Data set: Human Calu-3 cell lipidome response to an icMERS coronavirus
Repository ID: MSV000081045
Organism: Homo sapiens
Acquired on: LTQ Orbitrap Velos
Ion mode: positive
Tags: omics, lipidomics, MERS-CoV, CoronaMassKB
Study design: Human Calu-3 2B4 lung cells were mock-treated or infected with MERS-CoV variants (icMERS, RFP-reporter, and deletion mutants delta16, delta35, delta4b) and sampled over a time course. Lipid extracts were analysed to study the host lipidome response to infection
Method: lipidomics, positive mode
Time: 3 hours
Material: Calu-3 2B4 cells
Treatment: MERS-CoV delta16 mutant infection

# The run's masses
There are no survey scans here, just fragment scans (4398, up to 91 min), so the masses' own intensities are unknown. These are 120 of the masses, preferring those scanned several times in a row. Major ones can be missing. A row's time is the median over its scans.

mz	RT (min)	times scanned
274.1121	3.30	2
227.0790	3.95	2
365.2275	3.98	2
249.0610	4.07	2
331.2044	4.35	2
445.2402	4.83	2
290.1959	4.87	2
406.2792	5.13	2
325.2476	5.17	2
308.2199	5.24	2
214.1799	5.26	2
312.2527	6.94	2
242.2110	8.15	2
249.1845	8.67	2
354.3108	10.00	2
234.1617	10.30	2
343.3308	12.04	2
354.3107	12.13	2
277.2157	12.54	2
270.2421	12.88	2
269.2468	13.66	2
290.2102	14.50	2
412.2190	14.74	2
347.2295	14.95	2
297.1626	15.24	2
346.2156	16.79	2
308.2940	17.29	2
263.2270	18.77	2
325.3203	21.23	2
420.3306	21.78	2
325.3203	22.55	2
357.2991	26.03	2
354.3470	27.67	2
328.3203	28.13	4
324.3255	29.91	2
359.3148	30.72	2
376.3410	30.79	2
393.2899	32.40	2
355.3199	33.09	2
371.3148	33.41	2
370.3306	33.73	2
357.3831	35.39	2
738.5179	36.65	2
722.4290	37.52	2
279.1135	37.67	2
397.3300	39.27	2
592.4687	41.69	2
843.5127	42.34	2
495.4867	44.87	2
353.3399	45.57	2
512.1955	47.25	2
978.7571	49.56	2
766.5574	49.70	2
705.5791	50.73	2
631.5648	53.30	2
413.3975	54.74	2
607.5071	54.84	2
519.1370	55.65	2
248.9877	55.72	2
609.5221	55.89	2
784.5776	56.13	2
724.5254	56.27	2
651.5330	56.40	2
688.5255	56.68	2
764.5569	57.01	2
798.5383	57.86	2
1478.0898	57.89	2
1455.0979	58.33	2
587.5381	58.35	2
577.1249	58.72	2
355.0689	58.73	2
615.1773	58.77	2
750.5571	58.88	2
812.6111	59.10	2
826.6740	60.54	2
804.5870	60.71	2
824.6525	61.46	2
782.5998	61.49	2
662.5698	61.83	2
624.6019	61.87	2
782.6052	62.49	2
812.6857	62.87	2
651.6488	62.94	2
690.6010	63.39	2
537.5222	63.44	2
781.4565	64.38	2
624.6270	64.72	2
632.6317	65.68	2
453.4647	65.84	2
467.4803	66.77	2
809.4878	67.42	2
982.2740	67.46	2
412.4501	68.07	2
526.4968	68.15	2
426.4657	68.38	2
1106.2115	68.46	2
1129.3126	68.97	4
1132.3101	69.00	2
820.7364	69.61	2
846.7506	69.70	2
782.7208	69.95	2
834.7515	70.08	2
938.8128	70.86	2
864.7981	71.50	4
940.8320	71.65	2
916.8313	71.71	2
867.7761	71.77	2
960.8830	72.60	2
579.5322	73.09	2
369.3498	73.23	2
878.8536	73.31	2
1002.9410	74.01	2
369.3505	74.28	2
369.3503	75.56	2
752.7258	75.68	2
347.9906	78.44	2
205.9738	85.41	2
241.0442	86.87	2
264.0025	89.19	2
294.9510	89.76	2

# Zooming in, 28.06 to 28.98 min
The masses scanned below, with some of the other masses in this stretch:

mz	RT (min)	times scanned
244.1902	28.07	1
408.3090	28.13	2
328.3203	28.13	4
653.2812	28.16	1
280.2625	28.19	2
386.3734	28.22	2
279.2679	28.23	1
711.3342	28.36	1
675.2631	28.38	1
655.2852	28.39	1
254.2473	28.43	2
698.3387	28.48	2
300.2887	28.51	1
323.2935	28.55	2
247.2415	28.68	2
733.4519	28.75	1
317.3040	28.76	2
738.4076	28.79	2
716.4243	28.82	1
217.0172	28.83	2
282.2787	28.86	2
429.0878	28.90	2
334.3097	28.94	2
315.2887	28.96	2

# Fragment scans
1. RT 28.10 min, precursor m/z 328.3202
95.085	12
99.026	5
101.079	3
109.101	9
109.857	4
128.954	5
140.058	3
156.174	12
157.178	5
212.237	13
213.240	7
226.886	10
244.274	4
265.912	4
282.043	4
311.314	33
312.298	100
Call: Ion formula probably C20H42NO2+. Some main peaks are unassigned, so the spectrum may be mixed.

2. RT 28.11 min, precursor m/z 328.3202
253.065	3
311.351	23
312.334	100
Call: The ion is C20H42NO2+. Some main peaks are unassigned, so the spectrum may be mixed.

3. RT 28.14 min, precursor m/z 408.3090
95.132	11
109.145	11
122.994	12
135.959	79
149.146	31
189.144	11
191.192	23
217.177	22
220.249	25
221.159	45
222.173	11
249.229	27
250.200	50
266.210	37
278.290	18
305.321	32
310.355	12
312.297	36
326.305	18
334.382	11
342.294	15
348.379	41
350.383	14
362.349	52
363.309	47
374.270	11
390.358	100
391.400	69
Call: Ion formula probably C24H42NO4+. Some main peaks are unassigned, so the spectrum may be mixed.

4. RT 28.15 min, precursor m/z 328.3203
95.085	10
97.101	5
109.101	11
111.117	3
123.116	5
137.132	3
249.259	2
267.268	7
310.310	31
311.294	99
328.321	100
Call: Likely NAE 18:0, CCCCCCCCCCCCCCCCCC(=O)NCCO or a close isomer (C20H41NO2, [M+H]+). (p = 0.70). Class: Organonitrogen compounds.
Peak formulas, by exact mass:
  m/z 95.085 C7H11+
  m/z 97.101 C7H13+
  m/z 109.101 C8H13+
  m/z 123.116 C9H15+
  m/z 267.268 C18H35O+ (C2H7NO lost)
  m/z 310.310 C20H40NO+ (H2O lost)
  m/z 311.294 C20H39O2+ (NH3 lost)
  m/z 328.321 C20H42NO2+ (precursor)

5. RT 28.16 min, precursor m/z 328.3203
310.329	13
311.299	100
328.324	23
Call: The ion is C20H42NO2+. Some main peaks are unassigned, so the spectrum may be mixed.

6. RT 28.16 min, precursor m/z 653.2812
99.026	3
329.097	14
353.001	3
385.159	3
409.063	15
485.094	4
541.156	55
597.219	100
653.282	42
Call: Candidate ion formulas, none certain: C36H42N2NaO8+, score 0.20. Neutral losses: C4H8 to 597.219.

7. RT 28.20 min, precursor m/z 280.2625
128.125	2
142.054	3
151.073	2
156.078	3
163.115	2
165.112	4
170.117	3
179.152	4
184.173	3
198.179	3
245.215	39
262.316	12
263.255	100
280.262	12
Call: The ion is C18H34NO+. This scan alone may not settle the call. Some main peaks are unassigned, so the spectrum may be mixed.

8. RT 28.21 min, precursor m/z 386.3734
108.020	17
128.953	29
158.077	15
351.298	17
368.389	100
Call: The ion is C22H48N3O2+. This scan alone may not settle the call.

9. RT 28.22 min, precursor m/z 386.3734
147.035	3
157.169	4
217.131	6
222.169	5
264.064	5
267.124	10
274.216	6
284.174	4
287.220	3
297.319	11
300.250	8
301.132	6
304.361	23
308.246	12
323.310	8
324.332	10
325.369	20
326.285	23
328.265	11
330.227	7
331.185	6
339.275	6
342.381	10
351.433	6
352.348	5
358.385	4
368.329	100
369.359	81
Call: The ion is C22H48N3O2+. This scan alone may not settle the call.

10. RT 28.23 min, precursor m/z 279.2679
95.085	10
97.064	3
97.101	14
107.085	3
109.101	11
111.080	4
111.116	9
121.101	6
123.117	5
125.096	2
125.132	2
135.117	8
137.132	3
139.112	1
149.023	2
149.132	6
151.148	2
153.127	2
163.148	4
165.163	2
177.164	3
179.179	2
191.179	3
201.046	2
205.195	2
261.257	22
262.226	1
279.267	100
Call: Tentatively the lipid FA 19:1 (C19H36O2, [M+H-H2O]+). (p = 0.52).
Peak formulas, by exact mass:
  m/z 95.085 C7H11+ (C12H24O lost)
  m/z 97.064 C6H9O+ (C13H26 lost)
  m/z 97.101 C7H13+ (C12H22O lost)
  m/z 107.085 C8H11+ (C11H24O lost)
  m/z 109.101 C8H13+ (C11H22O lost)
  m/z 111.080 C7H11O+ (C12H24 lost)
  m/z 111.116 C8H15+ (C11H20O lost)
  m/z 121.101 C9H13+ (C10H22O lost)
  m/z 123.117 C9H15+ (C10H20O lost)
  m/z 125.096 C8H13O+ (C11H22 lost)
  m/z 125.132 C9H17+ (C10H18O lost)
  m/z 135.117 C10H15+ (C9H20O lost)
  m/z 137.132 C10H17+ (C9H18O lost)
  m/z 139.112 C9H15O+ (C10H20 lost)
  m/z 149.132 C11H17+ (C8H18O lost)
  m/z 151.148 C11H19+ (C8H16O lost)
  m/z 153.127 C10H17O+ (C9H18 lost)
  m/z 163.148 C12H19+ (C7H16O lost)
  m/z 165.163 C12H21+ (C7H14O lost)
  m/z 177.164 C13H21+ (C6H14O lost)
  m/z 179.179 C13H23+ (C6H12O lost)
  m/z 191.179 C14H23+ (C5H12O lost)
  m/z 205.195 C15H25+ (C4H10O lost)
  m/z 261.257 C19H33+ (H2O lost)
  m/z 279.267 C19H35O+ (precursor)

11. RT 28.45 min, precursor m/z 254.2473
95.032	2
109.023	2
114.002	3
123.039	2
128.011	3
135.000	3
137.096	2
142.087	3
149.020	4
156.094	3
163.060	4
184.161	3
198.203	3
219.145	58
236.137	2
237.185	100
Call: The ion is C16H32NO+. This scan alone may not settle the call. Some main peaks are unassigned, so the spectrum may be mixed.

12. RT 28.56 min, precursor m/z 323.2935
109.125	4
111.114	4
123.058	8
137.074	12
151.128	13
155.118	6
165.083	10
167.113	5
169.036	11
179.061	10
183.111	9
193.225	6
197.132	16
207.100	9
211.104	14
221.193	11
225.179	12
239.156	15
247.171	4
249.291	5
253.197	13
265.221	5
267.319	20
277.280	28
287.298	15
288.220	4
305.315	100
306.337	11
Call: The ion is C21H39O2+. This scan alone may not settle the call. Some main peaks are unassigned, so the spectrum may be mixed.

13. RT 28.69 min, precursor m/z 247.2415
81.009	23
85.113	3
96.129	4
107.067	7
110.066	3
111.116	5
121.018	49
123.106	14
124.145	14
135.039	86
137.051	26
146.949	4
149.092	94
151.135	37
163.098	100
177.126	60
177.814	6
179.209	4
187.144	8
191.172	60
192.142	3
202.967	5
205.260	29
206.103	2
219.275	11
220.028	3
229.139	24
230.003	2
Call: The ion is C18H31+. This scan alone may not settle the call. Some main peaks are unassigned, so the spectrum may be mixed.

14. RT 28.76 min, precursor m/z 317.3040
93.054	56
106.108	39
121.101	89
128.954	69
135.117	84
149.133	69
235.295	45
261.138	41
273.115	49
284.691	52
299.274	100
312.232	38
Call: Ion formula probably C19H41O3+.

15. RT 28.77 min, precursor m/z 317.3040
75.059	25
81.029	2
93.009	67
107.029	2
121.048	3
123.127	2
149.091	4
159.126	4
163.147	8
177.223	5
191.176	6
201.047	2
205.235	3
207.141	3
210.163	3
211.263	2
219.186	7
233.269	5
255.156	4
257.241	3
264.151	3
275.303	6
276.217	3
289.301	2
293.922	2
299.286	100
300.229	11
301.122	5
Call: Ion formula probably C19H41O3+. Some main peaks are unassigned, so the spectrum may be mixed.

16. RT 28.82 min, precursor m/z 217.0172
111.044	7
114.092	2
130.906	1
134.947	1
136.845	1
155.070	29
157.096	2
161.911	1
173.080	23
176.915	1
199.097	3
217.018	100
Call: By mass alone: 111.044 C6H7O2+.

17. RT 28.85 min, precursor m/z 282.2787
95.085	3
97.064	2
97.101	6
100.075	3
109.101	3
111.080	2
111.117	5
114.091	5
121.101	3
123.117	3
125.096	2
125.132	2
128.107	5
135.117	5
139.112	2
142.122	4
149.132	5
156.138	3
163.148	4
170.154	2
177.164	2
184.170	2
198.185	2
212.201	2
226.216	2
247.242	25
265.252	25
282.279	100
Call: Tentatively the lipid FA 18:1 amide (C18H35NO, [M+H]+). (p = 0.61).
Peak formulas, by exact mass:
  m/z 95.085 C7H11+ (C11H25NO lost)
  m/z 97.064 C6H9O+ (C12H27N lost)
  m/z 97.101 C7H13+ (C11H23NO lost)
  m/z 100.075 C5H10NO+ (C13H26 lost)
  m/z 109.101 C8H13+ (C10H23NO lost)
  m/z 111.080 C7H11O+ (C11H25N lost)
  m/z 111.117 C8H15+ (C10H21NO lost)
  m/z 114.091 C6H12NO+ (C12H24 lost)
  m/z 121.101 C9H13+
  m/z 123.117 C9H15+ (C9H21NO lost)
  m/z 125.096 C8H13O+ (C10H23N lost)
  m/z 125.132 C9H17+ (C9H19NO lost)
  m/z 128.107 C7H14NO+ (C11H22 lost)
  m/z 135.117 C10H15+
  m/z 139.112 C9H15O+ (C9H21N lost)
  m/z 142.122 C8H16NO+ (C10H20 lost)
  m/z 149.132 C11H17+
  m/z 156.138 C9H18NO+ (C9H18 lost)
  m/z 170.154 C10H20NO+ (C8H16 lost)
  m/z 184.170 C11H22NO+ (C7H14 lost)
  m/z 198.185 C12H24NO+ (C6H12 lost)
  m/z 212.201 C13H26NO+ (C5H10 lost)
  m/z 226.216 C14H28NO+ (C4H8 lost)
  m/z 247.242 C18H31+ (H2O + NH3 lost)
  m/z 265.252 C18H33O+ (NH3 lost)
  m/z 282.279 C18H36NO+ (precursor)

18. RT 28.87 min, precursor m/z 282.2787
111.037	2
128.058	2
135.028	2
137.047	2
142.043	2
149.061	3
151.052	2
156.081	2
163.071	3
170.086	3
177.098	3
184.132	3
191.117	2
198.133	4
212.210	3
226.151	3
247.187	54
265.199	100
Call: Ion formula probably C18H36NO+. This scan alone may not settle the call. Some main peaks are unassigned, so the spectrum may be mixed.

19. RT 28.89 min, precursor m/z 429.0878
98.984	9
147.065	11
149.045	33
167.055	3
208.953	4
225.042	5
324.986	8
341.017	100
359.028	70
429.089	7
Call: Likely siloxane background ion. (p = 0.95)

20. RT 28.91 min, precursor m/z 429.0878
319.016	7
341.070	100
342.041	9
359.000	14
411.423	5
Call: Likely siloxane background ion. This scan alone may not settle the call. (p = 0.93)

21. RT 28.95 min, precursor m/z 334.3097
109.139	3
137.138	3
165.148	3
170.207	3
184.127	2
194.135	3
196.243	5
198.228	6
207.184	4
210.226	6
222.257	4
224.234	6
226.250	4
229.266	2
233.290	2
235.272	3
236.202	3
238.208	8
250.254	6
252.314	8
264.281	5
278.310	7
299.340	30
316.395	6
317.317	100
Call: Ion formula probably C22H40NO+. Some main peaks are unassigned, so the spectrum may be mixed.

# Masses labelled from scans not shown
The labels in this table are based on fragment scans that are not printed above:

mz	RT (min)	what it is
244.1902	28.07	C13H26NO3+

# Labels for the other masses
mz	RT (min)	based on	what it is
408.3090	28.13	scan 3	tentatively C24H42NO4+ (the spectrum may be mixed)
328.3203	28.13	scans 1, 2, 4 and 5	likely NAE 18:0 or an isomer, C20H41NO2 [M+H]+
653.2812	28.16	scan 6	unassigned
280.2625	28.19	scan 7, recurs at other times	probably C18H34NO+ (the spectrum may be mixed) (perhaps background, or a peak's tail)
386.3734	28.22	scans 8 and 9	probably C22H48N3O2+
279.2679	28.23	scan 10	tentatively FA 19:1, C19H36O2 [M+H-H2O]+
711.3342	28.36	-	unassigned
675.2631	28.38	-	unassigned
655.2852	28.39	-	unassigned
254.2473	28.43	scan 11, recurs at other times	probably C16H32NO+ (the spectrum may be mixed) (perhaps background, or a peak's tail)
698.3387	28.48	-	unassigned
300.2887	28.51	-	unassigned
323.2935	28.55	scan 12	probably C21H39O2+ (the spectrum may be mixed)
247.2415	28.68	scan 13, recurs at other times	probably C18H31+ (the spectrum may be mixed) (perhaps background, or a peak's tail)
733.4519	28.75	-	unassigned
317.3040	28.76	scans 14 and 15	tentatively C19H41O3+
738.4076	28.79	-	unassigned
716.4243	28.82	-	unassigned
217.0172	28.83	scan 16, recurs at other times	unassigned (perhaps background, or a peak's tail)
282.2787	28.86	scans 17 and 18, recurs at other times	tentatively FA 18:1 amide, C18H35NO [M+H]+, usually a lab contaminant (perhaps background, or a peak's tail)
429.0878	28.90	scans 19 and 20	probably a siloxane background ion
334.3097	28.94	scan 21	tentatively C22H40NO+ (the spectrum may be mixed)
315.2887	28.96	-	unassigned